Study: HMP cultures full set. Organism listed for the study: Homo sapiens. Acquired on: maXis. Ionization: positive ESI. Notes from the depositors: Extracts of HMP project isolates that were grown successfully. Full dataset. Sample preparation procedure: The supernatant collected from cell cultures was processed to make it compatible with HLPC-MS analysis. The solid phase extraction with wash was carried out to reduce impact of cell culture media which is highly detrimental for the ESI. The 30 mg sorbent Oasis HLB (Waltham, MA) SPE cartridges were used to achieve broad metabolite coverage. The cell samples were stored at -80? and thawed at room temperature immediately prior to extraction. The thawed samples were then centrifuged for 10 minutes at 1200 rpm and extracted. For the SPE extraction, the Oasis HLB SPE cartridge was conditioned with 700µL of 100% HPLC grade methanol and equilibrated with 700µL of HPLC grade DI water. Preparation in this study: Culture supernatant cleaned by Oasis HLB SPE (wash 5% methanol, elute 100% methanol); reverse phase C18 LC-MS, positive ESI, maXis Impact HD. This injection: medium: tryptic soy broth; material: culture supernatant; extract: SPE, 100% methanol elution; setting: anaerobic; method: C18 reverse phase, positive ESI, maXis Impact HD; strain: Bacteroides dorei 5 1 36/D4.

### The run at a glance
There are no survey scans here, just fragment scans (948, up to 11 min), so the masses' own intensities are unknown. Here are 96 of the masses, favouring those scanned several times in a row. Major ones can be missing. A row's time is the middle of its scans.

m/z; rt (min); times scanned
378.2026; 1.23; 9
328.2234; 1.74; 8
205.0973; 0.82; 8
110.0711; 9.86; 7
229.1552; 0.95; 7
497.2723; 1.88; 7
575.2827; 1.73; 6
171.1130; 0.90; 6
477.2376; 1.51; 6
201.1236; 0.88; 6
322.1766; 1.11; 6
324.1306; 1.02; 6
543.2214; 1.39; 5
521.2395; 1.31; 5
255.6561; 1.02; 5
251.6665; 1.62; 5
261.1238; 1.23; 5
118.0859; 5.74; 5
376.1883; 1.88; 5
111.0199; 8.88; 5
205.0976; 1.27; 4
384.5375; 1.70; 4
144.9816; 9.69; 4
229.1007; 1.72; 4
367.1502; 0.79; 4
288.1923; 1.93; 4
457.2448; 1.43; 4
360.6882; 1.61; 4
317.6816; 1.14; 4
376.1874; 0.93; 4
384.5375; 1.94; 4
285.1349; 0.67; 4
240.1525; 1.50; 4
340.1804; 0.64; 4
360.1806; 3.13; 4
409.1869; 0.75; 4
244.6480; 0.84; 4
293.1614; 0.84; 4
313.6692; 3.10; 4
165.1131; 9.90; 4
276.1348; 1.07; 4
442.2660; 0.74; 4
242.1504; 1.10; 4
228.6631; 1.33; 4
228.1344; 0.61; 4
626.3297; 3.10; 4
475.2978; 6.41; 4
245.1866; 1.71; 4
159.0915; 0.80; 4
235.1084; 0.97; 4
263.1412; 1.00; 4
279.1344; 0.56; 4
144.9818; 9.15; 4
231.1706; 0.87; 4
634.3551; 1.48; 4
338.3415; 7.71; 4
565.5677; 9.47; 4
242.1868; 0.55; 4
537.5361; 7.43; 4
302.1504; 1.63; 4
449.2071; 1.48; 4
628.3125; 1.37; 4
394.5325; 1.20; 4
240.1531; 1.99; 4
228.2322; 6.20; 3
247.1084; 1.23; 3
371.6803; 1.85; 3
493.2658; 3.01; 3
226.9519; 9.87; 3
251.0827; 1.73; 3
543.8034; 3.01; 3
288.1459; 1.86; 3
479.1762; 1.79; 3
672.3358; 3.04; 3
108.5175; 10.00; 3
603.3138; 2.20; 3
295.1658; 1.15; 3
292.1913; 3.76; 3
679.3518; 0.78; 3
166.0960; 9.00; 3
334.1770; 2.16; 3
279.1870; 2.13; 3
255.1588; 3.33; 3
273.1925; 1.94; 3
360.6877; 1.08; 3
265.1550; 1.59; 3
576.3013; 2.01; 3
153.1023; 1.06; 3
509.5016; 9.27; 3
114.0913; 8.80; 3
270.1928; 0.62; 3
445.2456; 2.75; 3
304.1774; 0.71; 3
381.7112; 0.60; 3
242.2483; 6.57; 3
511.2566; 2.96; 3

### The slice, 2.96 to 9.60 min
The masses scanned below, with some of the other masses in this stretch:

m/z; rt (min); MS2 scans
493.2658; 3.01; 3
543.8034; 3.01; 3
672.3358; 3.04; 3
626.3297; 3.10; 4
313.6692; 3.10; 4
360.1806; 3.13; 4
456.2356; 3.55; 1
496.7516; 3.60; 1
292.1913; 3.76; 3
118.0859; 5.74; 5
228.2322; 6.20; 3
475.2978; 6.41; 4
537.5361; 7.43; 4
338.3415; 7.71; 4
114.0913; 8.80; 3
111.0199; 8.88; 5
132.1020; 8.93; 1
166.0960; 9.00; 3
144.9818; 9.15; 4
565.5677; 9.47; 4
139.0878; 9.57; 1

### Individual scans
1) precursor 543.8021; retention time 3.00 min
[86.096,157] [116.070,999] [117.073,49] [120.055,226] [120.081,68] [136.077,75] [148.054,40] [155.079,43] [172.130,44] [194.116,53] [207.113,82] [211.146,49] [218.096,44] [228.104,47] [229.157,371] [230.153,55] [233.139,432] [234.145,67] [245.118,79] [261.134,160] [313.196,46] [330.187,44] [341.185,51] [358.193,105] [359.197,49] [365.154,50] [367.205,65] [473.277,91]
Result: Small ions: 120.081 C8H10N+, 116.070 C5H10NO2+, 86.096 C5H12N+. Commonly read as 86.096 (leucine or isoleucine immonium), though other structures fit. Formula: undetermined. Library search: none.

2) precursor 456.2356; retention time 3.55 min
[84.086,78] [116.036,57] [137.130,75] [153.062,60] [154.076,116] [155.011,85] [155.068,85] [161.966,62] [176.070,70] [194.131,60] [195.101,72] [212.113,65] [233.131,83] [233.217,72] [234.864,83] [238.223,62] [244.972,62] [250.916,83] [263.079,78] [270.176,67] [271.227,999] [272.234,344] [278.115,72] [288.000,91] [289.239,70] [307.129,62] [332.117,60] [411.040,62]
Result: Tentative composition C19H39NO9P+.
Peak formulas, by exact mass: m/z 155.011 C3H8O5P+; m/z 176.070 C10H10NO2+; m/z 195.101 C11H15O3+; m/z 212.113 C7H18NO6+; m/z 271.227 C16H31O3+; m/z 278.115 C11H21NO5P+; m/z 289.239 C16H33O4+; m/z 307.129 C13H24O6P+

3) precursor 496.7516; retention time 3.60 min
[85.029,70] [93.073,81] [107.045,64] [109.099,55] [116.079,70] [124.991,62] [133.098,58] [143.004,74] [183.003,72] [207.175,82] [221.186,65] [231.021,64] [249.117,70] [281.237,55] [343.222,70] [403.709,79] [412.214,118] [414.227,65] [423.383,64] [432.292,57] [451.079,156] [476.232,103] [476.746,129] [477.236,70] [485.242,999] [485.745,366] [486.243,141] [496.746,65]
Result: Precursor loses HF to 476.746. Small ions: 85.029 C4H5O2+. Formula: undetermined. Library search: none.

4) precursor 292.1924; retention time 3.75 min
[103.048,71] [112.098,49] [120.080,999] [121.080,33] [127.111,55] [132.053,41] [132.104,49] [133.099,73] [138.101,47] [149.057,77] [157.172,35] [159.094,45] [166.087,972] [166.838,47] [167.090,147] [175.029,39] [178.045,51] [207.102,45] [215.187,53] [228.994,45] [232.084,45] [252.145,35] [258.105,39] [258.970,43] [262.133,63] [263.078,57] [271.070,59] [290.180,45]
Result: Ion formula C17H26NO3+; adduct and structure open. This scan alone may not settle the call.

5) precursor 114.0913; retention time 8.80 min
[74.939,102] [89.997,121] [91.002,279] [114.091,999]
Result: Tentative composition C6H12NO+. This scan alone may not settle the call.

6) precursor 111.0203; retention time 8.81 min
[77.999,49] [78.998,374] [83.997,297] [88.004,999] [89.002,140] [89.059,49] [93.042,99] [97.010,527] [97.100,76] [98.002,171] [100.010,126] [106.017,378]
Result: Tentative composition C2H8O3P+. This scan alone may not settle the call. Some main peaks are unassigned, so the spectrum may be mixed.

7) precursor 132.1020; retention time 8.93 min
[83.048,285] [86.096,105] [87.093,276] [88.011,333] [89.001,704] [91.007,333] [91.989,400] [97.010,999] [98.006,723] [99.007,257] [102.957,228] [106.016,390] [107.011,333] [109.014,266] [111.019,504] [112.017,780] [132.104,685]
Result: Precursor loses CH2O2 to 86.096. Small ions: 86.096 C5H12N+. Formula: undetermined. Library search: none.

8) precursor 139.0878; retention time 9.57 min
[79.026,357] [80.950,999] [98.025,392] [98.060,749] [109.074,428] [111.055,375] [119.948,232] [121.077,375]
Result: Precursor loses H2O to 121.077, C2H4 to 111.055. Small ions: 111.055 C5H7N2O+, 98.060 C5H8NO+. Formula: undetermined. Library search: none.

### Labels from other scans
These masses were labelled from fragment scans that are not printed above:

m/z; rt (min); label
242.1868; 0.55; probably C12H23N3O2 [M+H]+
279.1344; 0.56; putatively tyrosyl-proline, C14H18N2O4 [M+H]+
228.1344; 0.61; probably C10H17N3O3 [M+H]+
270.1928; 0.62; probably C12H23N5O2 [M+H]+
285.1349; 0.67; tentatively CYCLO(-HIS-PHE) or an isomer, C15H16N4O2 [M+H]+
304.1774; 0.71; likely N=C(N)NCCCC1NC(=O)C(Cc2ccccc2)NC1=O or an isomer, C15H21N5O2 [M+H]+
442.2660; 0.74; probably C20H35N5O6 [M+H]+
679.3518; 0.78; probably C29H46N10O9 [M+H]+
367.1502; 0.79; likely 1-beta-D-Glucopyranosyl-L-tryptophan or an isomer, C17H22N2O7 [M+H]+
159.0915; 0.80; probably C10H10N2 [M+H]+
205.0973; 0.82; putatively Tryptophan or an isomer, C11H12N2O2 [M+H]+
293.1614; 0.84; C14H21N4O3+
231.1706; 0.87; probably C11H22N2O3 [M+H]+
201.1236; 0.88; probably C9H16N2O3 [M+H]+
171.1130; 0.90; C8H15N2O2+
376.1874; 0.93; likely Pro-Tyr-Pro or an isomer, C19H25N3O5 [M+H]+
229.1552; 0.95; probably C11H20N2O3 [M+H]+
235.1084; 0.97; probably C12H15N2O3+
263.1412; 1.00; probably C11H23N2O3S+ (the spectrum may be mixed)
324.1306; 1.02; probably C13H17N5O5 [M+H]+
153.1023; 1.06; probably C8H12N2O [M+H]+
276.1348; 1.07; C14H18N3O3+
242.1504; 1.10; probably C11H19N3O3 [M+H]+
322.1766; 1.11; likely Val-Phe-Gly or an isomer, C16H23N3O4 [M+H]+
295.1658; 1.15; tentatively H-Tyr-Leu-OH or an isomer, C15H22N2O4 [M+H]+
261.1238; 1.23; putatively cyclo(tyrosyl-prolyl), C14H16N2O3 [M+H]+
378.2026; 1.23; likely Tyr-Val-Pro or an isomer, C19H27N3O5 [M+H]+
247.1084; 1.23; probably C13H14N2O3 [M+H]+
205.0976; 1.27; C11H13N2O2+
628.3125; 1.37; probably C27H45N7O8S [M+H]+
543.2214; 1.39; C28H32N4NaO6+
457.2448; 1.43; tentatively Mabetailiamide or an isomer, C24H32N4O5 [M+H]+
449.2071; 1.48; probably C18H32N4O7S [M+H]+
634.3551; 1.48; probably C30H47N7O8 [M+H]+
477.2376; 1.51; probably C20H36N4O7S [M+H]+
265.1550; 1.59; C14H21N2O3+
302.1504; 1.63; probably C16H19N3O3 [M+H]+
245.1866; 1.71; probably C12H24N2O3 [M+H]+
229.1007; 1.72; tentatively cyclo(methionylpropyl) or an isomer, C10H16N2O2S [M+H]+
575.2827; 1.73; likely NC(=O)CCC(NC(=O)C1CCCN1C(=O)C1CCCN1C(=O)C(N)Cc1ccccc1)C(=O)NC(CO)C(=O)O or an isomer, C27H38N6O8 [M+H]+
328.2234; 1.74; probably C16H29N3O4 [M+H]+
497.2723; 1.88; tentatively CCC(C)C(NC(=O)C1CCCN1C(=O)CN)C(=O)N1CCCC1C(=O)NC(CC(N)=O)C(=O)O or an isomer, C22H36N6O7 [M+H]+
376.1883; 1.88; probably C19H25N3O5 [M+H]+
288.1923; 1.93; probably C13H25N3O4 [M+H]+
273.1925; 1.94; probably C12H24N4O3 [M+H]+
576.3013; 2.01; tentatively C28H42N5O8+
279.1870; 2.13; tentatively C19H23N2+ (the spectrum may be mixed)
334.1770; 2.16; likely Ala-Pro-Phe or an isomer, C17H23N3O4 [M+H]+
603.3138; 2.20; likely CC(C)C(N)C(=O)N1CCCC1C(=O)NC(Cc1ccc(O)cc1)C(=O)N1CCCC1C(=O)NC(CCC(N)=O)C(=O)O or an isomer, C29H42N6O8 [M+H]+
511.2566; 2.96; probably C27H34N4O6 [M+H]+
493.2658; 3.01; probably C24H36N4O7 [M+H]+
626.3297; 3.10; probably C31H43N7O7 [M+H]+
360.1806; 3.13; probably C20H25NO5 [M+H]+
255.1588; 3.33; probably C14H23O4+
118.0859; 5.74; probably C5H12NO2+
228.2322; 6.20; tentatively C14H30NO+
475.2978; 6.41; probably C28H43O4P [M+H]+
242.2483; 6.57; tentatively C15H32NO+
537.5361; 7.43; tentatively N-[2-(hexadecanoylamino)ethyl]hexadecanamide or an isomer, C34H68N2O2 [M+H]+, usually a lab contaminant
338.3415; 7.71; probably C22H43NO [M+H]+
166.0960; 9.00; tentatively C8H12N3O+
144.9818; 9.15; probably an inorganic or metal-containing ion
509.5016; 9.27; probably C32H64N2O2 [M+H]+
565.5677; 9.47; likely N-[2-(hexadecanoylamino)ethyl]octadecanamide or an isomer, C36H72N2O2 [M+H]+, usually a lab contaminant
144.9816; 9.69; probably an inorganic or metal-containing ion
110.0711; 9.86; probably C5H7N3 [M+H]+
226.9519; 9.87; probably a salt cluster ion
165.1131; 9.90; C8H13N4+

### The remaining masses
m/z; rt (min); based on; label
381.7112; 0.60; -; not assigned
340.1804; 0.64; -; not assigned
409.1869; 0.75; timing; probably [2M+H]+ of the molecule that gives 205.0973 (putatively Tryptophan or an isomer)
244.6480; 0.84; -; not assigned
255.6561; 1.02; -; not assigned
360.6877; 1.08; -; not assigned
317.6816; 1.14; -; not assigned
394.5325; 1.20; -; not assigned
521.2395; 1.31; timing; probably [2M+H]+ of the molecule that gives 261.1238 (putatively cyclo(tyrosyl-prolyl))
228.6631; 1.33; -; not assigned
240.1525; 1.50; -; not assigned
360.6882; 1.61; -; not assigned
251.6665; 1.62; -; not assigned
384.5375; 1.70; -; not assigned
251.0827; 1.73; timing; probably [M+Na]+ of the molecule that gives 229.1007 (tentatively cyclo(methionylpropyl) or an isomer)
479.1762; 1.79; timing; probably [2M+Na]+ of the molecule that gives 229.1007 (tentatively cyclo(methionylpropyl) or an isomer)
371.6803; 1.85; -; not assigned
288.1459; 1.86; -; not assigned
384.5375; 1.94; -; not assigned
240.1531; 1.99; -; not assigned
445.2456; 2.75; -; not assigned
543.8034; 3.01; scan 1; not assigned
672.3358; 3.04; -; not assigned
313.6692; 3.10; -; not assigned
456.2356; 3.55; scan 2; tentatively C19H39NO9P+
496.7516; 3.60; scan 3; not assigned
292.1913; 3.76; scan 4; probably C17H26NO3+
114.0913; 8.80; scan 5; tentatively C6H12NO+
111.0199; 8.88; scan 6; tentatively C2H8O3P+ (the spectrum may be mixed)
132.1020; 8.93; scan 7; not assigned
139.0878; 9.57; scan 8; not assigned
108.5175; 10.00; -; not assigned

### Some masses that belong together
- At 0.82 min, 2 masses probably come from one molecule, putatively Tryptophan or an isomer (C11H12N2O2): 205.0973 [M+H]+ and 409.1869 [2M+H]+.
- At 1.23 min, 2 masses probably come from one molecule, putatively cyclo(tyrosyl-prolyl) (C14H16N2O3): 261.1238 [M+H]+ and 521.2395 [2M+H]+.
- At 1.72 min, 3 masses probably come from one molecule, tentatively cyclo(methionylpropyl) or an isomer (C10H16N2O2S): 229.1007 [M+H]+, 251.0827 [M+Na]+ and 479.1762 [2M+Na]+.